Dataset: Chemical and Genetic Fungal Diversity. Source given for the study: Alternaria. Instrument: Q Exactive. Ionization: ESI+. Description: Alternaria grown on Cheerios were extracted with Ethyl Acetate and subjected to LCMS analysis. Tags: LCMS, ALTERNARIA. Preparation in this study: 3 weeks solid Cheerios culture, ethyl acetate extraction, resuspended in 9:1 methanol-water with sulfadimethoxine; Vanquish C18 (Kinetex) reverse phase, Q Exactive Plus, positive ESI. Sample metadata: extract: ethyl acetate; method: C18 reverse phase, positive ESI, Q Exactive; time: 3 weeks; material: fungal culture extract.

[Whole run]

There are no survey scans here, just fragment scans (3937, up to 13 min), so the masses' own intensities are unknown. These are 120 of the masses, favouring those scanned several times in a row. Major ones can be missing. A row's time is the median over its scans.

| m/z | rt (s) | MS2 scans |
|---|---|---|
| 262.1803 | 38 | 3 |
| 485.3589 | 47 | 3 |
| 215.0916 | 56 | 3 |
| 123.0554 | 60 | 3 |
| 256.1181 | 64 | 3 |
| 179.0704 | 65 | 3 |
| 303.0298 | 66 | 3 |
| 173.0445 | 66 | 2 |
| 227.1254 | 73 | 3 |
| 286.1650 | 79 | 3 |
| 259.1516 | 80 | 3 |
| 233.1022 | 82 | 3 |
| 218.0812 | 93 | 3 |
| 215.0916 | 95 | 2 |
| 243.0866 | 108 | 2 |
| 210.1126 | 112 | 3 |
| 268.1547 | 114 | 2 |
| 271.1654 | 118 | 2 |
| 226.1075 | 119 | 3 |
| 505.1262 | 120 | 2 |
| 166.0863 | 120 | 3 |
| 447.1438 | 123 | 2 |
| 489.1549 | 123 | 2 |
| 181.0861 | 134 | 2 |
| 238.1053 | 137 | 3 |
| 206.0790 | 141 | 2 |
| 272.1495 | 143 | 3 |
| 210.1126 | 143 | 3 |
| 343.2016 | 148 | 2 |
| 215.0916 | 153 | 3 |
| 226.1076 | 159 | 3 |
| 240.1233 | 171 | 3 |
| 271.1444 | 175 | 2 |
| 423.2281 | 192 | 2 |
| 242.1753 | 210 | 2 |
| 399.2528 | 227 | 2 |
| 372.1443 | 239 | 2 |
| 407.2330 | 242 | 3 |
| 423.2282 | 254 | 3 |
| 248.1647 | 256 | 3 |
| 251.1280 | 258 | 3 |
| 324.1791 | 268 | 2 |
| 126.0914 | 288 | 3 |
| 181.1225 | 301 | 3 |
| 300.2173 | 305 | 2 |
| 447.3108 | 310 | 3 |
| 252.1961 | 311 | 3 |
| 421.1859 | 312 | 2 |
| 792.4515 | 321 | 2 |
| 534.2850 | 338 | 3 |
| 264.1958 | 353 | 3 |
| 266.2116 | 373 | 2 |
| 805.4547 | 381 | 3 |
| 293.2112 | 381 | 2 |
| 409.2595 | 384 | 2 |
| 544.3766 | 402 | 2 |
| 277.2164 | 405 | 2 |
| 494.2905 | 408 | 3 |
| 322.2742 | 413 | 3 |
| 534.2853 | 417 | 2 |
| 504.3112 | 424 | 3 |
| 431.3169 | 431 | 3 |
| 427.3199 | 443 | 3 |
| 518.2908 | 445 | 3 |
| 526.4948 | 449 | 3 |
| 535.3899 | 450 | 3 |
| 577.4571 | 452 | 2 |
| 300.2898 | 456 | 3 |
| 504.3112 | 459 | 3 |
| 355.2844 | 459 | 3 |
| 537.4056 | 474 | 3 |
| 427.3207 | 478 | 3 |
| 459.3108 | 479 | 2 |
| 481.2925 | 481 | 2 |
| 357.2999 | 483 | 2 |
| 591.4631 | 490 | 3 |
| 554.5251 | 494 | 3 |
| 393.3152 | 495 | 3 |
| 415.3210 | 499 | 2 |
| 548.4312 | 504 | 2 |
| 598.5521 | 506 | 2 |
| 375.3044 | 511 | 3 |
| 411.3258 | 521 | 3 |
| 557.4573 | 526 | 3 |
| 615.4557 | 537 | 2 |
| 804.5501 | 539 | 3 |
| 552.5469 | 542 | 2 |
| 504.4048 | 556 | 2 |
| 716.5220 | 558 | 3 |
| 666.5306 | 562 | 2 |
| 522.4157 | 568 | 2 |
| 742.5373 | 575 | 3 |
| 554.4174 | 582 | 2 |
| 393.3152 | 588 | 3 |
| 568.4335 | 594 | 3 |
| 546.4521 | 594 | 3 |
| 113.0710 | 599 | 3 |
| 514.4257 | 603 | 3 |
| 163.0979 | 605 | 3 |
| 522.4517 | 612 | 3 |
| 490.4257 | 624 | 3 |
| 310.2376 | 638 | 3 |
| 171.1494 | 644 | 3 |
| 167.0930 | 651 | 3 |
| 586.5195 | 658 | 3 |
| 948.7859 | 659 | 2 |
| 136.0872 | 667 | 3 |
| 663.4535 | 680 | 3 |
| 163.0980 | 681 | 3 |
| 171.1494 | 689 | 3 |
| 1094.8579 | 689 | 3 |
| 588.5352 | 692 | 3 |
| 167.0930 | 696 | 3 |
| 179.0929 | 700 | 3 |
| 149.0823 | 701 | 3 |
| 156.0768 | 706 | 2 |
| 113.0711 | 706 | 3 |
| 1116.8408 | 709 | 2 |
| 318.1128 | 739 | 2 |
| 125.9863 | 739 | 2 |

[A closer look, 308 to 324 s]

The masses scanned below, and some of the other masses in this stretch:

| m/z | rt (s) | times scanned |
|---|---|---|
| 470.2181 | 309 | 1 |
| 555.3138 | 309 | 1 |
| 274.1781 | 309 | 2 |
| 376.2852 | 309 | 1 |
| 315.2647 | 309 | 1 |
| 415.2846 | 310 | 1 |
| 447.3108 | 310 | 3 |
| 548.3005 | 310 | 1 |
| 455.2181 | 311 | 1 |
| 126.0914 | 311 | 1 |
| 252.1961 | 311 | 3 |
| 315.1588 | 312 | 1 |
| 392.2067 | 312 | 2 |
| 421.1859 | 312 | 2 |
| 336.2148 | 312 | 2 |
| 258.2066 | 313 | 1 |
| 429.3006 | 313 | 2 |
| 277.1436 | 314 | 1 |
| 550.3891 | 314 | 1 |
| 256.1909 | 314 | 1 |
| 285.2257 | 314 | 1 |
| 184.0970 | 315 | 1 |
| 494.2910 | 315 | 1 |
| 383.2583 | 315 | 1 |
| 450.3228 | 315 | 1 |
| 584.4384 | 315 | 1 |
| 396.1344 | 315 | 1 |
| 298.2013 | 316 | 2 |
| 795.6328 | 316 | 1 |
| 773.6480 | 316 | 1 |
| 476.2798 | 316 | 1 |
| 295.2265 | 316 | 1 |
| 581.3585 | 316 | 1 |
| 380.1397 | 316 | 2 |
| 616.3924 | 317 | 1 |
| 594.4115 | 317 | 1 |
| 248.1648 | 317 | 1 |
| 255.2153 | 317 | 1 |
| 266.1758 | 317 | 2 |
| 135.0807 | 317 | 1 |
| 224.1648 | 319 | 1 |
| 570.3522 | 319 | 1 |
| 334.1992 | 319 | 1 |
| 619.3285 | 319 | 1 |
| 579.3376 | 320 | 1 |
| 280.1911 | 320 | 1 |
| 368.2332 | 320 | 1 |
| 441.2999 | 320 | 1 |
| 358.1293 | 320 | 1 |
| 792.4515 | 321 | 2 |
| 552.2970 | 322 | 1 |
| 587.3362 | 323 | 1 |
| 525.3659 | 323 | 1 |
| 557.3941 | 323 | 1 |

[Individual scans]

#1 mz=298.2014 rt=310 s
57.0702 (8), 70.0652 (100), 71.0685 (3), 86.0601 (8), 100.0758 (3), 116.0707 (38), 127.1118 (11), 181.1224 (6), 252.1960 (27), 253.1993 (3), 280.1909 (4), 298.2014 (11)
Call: Likely formula C16H27NO4 ([M+H]+, ion C16H28NO4+). Estimated probability 0.80. Likely class: Carboxylic acids and derivatives.
Annotated peaks: 57.0702 C4H9+; 70.0652 C4H8N+; 86.0601 C4H8NO+; 116.0707 C5H10NO2+; 127.1118 C8H15O+; 181.1224 C11H17O2+; 252.1960 C15H26NO2+ (loss of CH2O2); 280.1909 C16H26NO3+ (loss of H2O); 298.2014 C16H28NO4+ (precursor)

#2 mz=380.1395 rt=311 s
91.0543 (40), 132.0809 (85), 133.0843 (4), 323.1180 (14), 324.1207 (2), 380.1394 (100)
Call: Likely Benzomalvin B, CN1C(=O)c2ccccc2-n2c(nc3ccccc3c2=O)C1=Cc1ccccc1 (C24H17N3O2, [M+H]+). Estimated probability 0.73. Likely class: Pyrimidodiazepines.
Annotated peaks: 91.0543 C7H7+ benzyl/tropylium; 132.0809 C9H10N+; 323.1180 C22H15N2O+ (loss of C2H3NO); 380.1394 C24H18N3O2+ (precursor)
Candidates for C24H17N3O2 [M+H]+, with the chance of each: Benzomalvin B, CN1C(=O)c2ccccc2-n2c(nc3ccccc3c2=O)C1=Cc1ccccc1 (0.73); not listed (0.27)

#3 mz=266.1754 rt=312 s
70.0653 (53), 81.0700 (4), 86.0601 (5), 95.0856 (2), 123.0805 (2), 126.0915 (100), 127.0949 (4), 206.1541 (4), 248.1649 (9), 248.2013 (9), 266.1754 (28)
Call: Composition C15H24NO3+; not identified further. Estimated probability 1.00.
Annotated peaks: 70.0653 C4H8N+; 86.0601 C4H8NO+; 126.0915 C7H12NO+; 248.1649 C15H22NO2+ (loss of H2O); 266.1754 C15H24NO3+ (precursor)

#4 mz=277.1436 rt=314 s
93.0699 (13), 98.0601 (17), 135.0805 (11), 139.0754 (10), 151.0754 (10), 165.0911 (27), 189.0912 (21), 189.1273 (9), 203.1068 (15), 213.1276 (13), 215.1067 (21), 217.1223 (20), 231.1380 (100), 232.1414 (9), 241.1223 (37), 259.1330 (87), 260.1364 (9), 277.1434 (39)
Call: Likely formula C16H20O4 ([M+H]+, ion C16H21O4+). Estimated probability 0.84.
Annotated peaks: 93.0699 C7H9+; 135.0805 C9H11O+; 139.0754 C8H11O2+; 151.0754 C9H11O2+; 165.0911 C10H13O2+; 189.0912 C12H13O2+ (loss of C4H8O2); 189.1273 C13H17O+ (loss of C3H4O3); 203.1068 C13H15O2+ (loss of C3H6O2); 213.1276 C15H17O+ (loss of CH2O2 + H2O); 215.1067 C14H15O2+ (loss of C2H6O2); 217.1223 C14H17O2+ (loss of C2H4O2); 231.1380 C15H19O2+ (loss of CH2O2); 241.1223 C16H17O2+ (loss of 2 H2O); 259.1330 C16H19O3+ (loss of H2O); 277.1434 C16H21O4+ (precursor)
Candidates, with the chance of each: CC1=C(C)C(=O)C(CCC2(C)CCC(=O)O2)=C(C)C1=O as [M+H]+ (0.21); CC(=CCC1=C(C)C(=O)C(C)=C(C)C1=O)CCC(=O)O as [M+H]+ (0.16); Tocopheronic acid, CC1=C(C)C(=O)C(CCC(C)(O)CCC(=O)O)=C(C)C1=O as [M+H-H2O]+ (0.07); not listed (0.56)

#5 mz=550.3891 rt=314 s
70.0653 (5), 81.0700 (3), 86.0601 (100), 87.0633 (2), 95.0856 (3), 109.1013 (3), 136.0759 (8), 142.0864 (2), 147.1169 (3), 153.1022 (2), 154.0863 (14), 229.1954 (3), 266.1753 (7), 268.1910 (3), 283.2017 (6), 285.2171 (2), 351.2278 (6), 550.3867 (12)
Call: By mass alone: 154.0863 C8H12NO2+, 136.0759 C8H10NO+, 86.0601 C4H8NO+.

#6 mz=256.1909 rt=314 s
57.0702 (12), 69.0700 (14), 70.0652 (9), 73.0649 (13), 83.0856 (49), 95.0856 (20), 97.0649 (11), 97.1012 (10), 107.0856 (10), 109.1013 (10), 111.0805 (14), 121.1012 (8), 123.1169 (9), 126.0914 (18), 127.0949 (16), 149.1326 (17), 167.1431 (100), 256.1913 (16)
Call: Composition C14H26NO3+; not identified further. Estimated probability 1.00.
Annotated peaks: 57.0702 C4H9+; 69.0700 C5H9+; 70.0652 C4H8N+; 73.0649 C4H9O+; 83.0856 C6H11+; 95.0856 C7H11+; 97.0649 C6H9O+; 97.1012 C7H13+; 107.0856 C8H11+; 109.1013 C8H13+; 111.0805 C7H11O+; 121.1012 C9H13+; 123.1169 C9H15+; 126.0914 C7H12NO+; 149.1326 C11H17+; 167.1431 C11H19O+ (loss of C3H7NO2); 256.1913 C14H26NO3+ (precursor)

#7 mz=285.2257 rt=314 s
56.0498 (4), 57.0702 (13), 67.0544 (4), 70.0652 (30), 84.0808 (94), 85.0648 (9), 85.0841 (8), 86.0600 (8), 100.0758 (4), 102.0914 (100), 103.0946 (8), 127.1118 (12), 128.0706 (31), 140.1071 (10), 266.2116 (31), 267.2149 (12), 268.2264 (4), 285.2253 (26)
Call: By mass alone: 127.1118 C8H15O+, 102.0914 C5H12NO+, 85.0648 C5H9O+, 84.0808 C5H10N+, 70.0652 C4H8N+, 57.0702 C4H9+.

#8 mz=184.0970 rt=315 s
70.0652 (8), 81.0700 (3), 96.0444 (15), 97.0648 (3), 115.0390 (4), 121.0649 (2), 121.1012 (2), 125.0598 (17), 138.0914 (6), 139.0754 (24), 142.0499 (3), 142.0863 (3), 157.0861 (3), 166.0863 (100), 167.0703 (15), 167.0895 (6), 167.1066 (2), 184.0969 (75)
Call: Likely formula C9H13NO3 ([M+H]+, ion C9H14NO3+). Estimated probability 0.80.
Annotated peaks: 70.0652 C4H8N+; 96.0444 C5H6NO+ (loss of C4H8O2); 115.0390 C5H7O3+ (loss of C4H7N); 125.0598 C7H9O2+ (loss of C2H5NO); 138.0914 C8H12NO+ (loss of CH2O2); 139.0754 C8H11O2+ (loss of CH3NO); 166.0863 C9H12NO2+ (loss of H2O); 167.0703 C9H11O3+ (loss of NH3); 184.0969 C9H14NO3+ (precursor)
Candidates for C9H13NO3 [M+H]+, with the chance of each: 3-Aipta, CC(=O)C1=C(O)C(C(C)C)NC1=O (0.16); not listed (0.84)

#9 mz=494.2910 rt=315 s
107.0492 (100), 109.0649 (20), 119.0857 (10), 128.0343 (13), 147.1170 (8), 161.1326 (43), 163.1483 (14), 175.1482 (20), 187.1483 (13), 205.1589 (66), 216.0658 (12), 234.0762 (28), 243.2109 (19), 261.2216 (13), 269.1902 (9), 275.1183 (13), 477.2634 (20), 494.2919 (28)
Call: Likely formula C30H39NO5 ([M+H]+, ion C30H40NO5+). Estimated probability 0.85.
Annotated peaks: 107.0492 C7H7O+; 109.0649 C7H9O+; 119.0857 C9H11+; 128.0343 C5H6NO3+; 147.1170 C11H15+; 161.1326 C12H17+; 163.1483 C12H19+; 175.1482 C13H19+; 187.1483 C14H19+; 205.1589 C14H21O+; 216.0658 C12H10NO3+; 234.0762 C12H12NO4+; 243.2109 C18H27+; 261.2216 C18H29O+; 269.1902 C19H25O+; 477.2634 C30H37O5+ (loss of NH3); 494.2919 C30H40NO5+ (precursor)

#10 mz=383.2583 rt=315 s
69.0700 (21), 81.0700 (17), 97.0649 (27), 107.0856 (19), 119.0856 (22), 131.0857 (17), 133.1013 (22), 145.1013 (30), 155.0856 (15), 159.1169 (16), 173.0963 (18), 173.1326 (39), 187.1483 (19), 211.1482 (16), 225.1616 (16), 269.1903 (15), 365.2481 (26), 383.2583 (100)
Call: Mass differences fit H2O to 365.2481. By mass alone: 173.1326 C13H17+, 159.1169 C12H15+, 155.0856 C12H11+, 145.1013 C11H13+, 133.1013 C10H13+, 131.0857 C10H11+, 119.0856 C9H11+, 107.0856 C8H11+, 97.0649 C6H9O+, 81.0700 C6H9+, 69.0700 C5H9+.

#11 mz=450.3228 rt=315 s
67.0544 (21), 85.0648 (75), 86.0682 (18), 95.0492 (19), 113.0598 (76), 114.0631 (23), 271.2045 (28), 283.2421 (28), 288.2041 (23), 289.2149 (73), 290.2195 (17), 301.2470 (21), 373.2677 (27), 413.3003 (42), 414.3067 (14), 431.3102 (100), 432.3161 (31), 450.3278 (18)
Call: Best ion formula, uncertain: C26H44NO5+.

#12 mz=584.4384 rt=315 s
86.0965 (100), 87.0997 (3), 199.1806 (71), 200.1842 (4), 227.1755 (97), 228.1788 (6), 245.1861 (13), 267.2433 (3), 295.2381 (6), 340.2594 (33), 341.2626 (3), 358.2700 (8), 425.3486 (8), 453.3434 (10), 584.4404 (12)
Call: Tentatively CC(C)CC(N)C(=O)NC(CC(C)C)C(=O)NC(CC(C)C)C(=O)NC(CC(C)C)C(=O)NC(CC(C)C)C(=O)O or a related isomer (C30H57N5O6, [M+H]+). Estimated probability 0.51.
Annotated peaks: 86.0965 C5H12N+; 199.1806 C11H23N2O+; 227.1755 C12H23N2O2+; 245.1861 C12H25N2O3+; 295.2381 C17H31N2O2+; 340.2594 C18H34N3O3+; 358.2700 C18H36N3O4+; 425.3486 C23H45N4O3+; 453.3434 C24H45N4O4+; 584.4404 C30H58N5O6+ (precursor)
Candidates for C30H57N5O6 [M+H]+, with the chance of each: CC(C)CC(N)C(=O)NC(CC(C)C)C(=O)NC(CC(C)C)C(=O)NC(CC(C)C)C(=O)NC(CC(C)C)C(=O)O (0.24); not listed (0.76)

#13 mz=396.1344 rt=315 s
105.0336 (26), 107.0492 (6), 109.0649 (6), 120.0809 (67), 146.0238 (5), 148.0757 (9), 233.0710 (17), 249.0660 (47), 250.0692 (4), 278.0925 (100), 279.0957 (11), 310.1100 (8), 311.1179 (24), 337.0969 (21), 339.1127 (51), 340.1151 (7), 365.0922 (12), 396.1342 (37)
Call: Putatively 6'-methyl-3-phenylspiro[oxirane-2,7'-quinazolino[3,2-a][1,4]benzodiazepine]-5',13'-dione (C24H17N3O3, [M+H]+): CN1C(=O)c2ccccc2-n2c(nc3ccccc3c2=O)C12OC2c1ccccc1. Compound class: Organoheterocyclic compounds > Pyrimidodiazepines.
Annotated peaks: 105.0336 C7H5O+ benzoyl; 107.0492 C7H7O+; 120.0809 C8H10N+; 148.0757 C9H10NO+; 233.0710 C15H9N2O+; 249.0660 C15H9N2O2+; 278.0925 C16H12N3O2+; 311.1179 C21H15N2O+ (loss of C3H3NO2); 337.0969 C22H13N2O2+ (loss of C2H5NO); 339.1127 C22H15N2O2+ (loss of C2H3NO); 365.0922 C23H13N2O3+ (loss of CH5N); 396.1342 C24H18N3O3+ (precursor)

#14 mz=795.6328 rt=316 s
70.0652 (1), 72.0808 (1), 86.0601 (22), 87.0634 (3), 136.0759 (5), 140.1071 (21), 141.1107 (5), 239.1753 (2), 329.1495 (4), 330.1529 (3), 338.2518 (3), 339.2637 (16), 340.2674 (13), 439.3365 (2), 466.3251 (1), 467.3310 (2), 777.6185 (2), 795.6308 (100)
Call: By mass alone: 140.1071 C8H14NO+, 136.0759 C8H10NO+, 86.0601 C4H8NO+, 72.0808 C4H10N+, 70.0652 C4H8N+.

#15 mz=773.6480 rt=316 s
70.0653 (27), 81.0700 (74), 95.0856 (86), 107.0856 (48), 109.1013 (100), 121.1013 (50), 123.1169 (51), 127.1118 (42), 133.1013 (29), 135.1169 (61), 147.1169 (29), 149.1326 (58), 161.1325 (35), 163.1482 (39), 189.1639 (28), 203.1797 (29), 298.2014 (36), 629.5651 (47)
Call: By mass alone: 163.1482 C12H19+, 161.1325 C12H17+, 149.1326 C11H17+, 147.1169 C11H15+, 135.1169 C10H15+, 133.1013 C10H13+, 127.1118 C8H15O+, 123.1169 C9H15+, 121.1013 C9H13+, 109.1013 C8H13+, 107.0856 C8H11+, 95.0856 C7H11+, 81.0700 C6H9+, 70.0653 C4H8N+.

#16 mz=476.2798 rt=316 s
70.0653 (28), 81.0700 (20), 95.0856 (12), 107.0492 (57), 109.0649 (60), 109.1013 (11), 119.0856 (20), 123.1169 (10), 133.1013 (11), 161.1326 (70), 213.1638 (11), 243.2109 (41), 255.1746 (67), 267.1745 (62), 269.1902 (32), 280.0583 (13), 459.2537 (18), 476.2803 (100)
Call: Comes out with scan 9, and the two masses fit one molecule, C30H39NO5, as [M+H]+ there and [M+H-H2O]+ here. The ion is then C30H38NO4+.
Annotated peaks: 70.0653 C4H8N+; 81.0700 C6H9+; 95.0856 C7H11+; 107.0492 C7H7O+; 109.0649 C7H9O+; 109.1013 C8H13+; 119.0856 C9H11+; 123.1169 C9H15+; 133.1013 C10H13+; 161.1326 C12H17+; 213.1638 C16H21+; 243.2109 C18H27+; 255.1746 C18H23O+; 267.1745 C19H23O+; 269.1902 C19H25O+; 459.2537 C30H35O4+ (loss of NH3); 476.2803 C30H38NO4+ (precursor)

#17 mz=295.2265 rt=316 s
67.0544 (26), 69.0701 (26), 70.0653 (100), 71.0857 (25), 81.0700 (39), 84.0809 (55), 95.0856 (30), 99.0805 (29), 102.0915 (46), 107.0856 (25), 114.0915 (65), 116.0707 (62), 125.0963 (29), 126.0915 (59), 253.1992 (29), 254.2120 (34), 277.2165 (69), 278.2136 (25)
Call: Mass differences fit H2O to 277.2165. By mass alone: 125.0963 C8H13O+, 107.0856 C8H11+, 102.0915 C5H12NO+, 99.0805 C6H11O+, 95.0856 C7H11+, 84.0809 C5H10N+, 81.0700 C6H9+, 71.0857 C5H11+, 70.0653 C4H8N+, 69.0701 C5H9+, 67.0544 C5H7+.

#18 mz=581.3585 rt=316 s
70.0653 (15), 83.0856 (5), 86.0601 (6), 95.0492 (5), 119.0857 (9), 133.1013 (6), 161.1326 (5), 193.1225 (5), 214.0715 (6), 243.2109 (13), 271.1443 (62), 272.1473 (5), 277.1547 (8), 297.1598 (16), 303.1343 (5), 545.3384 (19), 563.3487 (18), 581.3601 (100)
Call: Best ion formula, uncertain: C34H49N2O6+. Estimated probability 0.87.
Annotated peaks: 70.0653 C4H8N+; 83.0856 C6H11+; 86.0601 C4H8NO+; 95.0492 C6H7O+; 119.0857 C9H11+; 133.1013 C10H13+; 161.1326 C12H17+; 193.1225 C12H17O2+; 214.0715 C9H12NO5+; 243.2109 C18H27+; 271.1443 C16H19N2O2+; 277.1547 C15H21N2O3+; 297.1598 C18H21N2O2+; 303.1343 C16H19N2O4+; 545.3384 C34H45N2O4+ (loss of 2 H2O); 563.3487 C34H47N2O5+ (loss of H2O); 581.3601 C34H49N2O6+ (precursor)

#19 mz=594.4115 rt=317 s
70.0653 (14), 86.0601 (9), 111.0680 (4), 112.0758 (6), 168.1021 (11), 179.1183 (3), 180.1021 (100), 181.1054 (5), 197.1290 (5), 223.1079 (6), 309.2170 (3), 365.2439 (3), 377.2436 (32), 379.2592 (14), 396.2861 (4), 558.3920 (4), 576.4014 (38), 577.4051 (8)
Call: Best ion formula, uncertain: C32H56N3O7+. Estimated probability 0.59.
Annotated peaks: 70.0653 C4H8N+; 86.0601 C4H8NO+; 112.0758 C6H10NO+; 168.1021 C9H14NO2+; 180.1021 C10H14NO2+; 197.1290 C10H17N2O2+; 223.1079 C11H15N2O3+; 377.2436 C21H33N2O4+; 379.2592 C21H35N2O4+; 576.4014 C32H54N3O6+ (loss of H2O)

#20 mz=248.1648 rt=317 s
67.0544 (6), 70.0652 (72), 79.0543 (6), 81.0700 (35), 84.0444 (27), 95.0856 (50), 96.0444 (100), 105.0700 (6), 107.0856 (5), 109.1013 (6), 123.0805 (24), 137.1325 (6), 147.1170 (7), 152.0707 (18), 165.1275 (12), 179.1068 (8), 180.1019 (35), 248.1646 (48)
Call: Composition C15H22NO2+; not identified further. Estimated probability 1.00. Likely class: Organooxygen compounds.
Annotated peaks: 67.0544 C5H7+; 70.0652 C4H8N+; 79.0543 C6H7+; 81.0700 C6H9+; 84.0444 C4H6NO+; 95.0856 C7H11+; 96.0444 C5H6NO+; 105.0700 C8H9+; 107.0856 C8H11+; 109.1013 C8H13+; 123.0805 C8H11O+; 137.1325 C10H17+; 147.1170 C11H15+; 152.0707 C8H10NO2+ (loss of C7H12); 165.1275 C11H17O+ (loss of C4H5NO); 179.1068 C11H15O2+ (loss of C4H7N); 180.1019 C10H14NO2+ (loss of C5H8); 248.1646 C15H22NO2+ (precursor)

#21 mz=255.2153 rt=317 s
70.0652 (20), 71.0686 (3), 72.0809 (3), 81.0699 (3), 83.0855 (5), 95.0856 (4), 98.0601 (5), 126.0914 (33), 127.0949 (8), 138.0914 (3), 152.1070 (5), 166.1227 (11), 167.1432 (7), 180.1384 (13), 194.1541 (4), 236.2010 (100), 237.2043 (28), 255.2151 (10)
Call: Not annotated.

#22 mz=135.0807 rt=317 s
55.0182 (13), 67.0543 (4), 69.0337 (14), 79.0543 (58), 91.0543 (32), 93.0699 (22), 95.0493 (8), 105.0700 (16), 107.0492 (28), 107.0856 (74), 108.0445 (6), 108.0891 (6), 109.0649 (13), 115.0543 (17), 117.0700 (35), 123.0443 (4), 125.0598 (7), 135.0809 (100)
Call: Composition C9H11O+; not identified further. Estimated probability 1.00.
Annotated peaks: 55.0182 C3H3O+ (loss of C6H8); 67.0543 C5H7+ (loss of C4H4O); 69.0337 C4H5O+ (loss of C5H6); 79.0543 C6H7+ (loss of C3H4O); 91.0543 C7H7+ (loss of C2H4O); 93.0699 C7H9+ (loss of C2H2O); 95.0493 C6H7O+ (loss of C3H4); 105.0700 C8H9+ (loss of CH2O); 107.0492 C7H7O+ (loss of C2H4); 107.0856 C8H11+ (loss of CO); 109.0649 C7H9O+ (loss of C2H2); 117.0700 C9H9+ (loss of H2O); 135.0809 C9H11O+ (precursor)

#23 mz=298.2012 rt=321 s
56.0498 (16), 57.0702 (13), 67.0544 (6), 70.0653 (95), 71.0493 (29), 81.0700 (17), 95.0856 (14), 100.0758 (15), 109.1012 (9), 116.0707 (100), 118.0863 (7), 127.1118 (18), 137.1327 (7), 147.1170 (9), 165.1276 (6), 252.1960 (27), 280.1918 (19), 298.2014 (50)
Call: Likely formula C16H27NO4 ([M+H]+, ion C16H28NO4+). Estimated probability 0.81. Likely class: Carboxylic acids and derivatives.
Annotated peaks: 56.0498 C3H6N+; 57.0702 C4H9+; 67.0544 C5H7+; 70.0653 C4H8N+; 71.0493 C4H7O+; 81.0700 C6H9+; 95.0856 C7H11+; 100.0758 C5H10NO+; 109.1012 C8H13+; 116.0707 C5H10NO2+; 118.0863 C5H12NO2+; 127.1118 C8H15O+; 137.1327 C10H17+; 147.1170 C11H15+; 165.1276 C11H17O+; 252.1960 C15H26NO2+ (loss of CH2O2); 280.1918 C16H26NO3+ (loss of H2O); 298.2014 C16H28NO4+ (precursor)

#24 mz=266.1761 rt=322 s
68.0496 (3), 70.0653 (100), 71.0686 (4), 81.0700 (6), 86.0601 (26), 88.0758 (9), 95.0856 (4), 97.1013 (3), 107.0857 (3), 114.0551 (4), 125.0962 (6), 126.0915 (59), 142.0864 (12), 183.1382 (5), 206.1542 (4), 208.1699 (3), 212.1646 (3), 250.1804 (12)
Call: Best ion formula, uncertain: C15H24NO3+. Estimated probability 0.76.
Annotated peaks: 70.0653 C4H8N+; 81.0700 C6H9+; 86.0601 C4H8NO+; 88.0758 C4H10NO+; 114.0551 C5H8NO2+; 125.0962 C8H13O+; 126.0915 C7H12NO+; 142.0864 C7H12NO2+; 183.1382 C11H19O2+ (loss of C4H5NO); 206.1542 C13H20NO+ (loss of C2H4O2)

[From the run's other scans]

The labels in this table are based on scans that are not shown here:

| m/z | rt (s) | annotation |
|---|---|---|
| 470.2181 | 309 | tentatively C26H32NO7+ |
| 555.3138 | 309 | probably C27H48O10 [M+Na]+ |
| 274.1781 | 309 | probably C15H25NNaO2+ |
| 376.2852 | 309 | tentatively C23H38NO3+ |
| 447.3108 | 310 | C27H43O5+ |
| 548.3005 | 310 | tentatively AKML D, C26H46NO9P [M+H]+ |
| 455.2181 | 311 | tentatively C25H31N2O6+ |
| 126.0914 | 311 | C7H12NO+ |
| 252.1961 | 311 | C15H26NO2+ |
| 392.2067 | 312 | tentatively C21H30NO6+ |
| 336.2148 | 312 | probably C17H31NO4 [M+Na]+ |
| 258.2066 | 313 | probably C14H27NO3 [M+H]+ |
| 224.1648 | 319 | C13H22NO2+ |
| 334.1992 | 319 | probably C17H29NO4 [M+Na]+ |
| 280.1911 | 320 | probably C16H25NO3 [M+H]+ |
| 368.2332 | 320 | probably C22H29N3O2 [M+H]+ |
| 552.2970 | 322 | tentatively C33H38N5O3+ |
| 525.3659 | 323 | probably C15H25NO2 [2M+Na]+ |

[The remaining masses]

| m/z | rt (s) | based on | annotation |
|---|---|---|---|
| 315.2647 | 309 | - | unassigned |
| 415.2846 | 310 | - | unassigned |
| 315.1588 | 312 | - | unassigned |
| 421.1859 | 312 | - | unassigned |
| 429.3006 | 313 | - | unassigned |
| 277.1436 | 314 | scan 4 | probably C16H20O4 [M+H]+ |
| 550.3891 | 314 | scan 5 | unassigned |
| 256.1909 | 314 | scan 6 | C14H26NO3+ |
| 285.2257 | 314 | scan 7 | unassigned |
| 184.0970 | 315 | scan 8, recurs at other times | probably C9H13NO3 [M+H]+ (perhaps background, or a peak's tail) |
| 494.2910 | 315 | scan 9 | probably C30H39NO5 [M+H]+ |
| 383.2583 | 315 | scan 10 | unassigned |
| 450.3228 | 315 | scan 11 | tentatively C26H44NO5+ |
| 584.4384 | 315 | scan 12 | tentatively CC(C)CC(N)C(=O)NC(CC(C)C)C(=O)NC(CC(C)C)C(=O)NC(CC(C)C)C(=O)NC(CC(C)C)C(=O)O or an isomer, C30H57N5O6 [M+H]+ |
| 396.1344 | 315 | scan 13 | putatively 6'-methyl-3-phenylspiro[oxirane-2,7'-quinazolino[3,2-a][1,4]benzodiazepine]-5',13'-dione, C24H17N3O3 [M+H]+ |
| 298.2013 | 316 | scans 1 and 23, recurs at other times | probably C16H27NO4 [M+H]+ (perhaps background, or a peak's tail) |
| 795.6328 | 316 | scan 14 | unassigned |
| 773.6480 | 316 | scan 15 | unassigned |
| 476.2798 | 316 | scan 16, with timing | probably [M+H-H2O]+ of the molecule that gives 494.2910 (C30H39NO5) |
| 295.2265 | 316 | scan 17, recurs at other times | unassigned (perhaps background, or a peak's tail) |
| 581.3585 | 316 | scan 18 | tentatively C34H49N2O6+ |
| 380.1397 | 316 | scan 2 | likely Benzomalvin B, C24H17N3O2 [M+H]+ |
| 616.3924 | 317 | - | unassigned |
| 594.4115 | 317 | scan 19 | tentatively C32H56N3O7+ |
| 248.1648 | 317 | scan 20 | C15H22NO2+ |
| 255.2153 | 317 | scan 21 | unassigned |
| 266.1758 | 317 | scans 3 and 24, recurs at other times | C15H24NO3+ (perhaps background, or a peak's tail) |
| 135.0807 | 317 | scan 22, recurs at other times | C9H11O+ (perhaps background, or a peak's tail) |
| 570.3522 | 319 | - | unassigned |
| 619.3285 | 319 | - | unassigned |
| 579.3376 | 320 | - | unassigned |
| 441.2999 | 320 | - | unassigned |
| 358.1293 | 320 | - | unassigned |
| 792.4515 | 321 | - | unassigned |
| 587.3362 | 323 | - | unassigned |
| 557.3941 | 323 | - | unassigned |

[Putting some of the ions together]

- At 315 s, 2 masses probably come from one molecule, C30H39NO5: 494.2910 [M+H]+ and 476.2798 [M+H-H2O]+.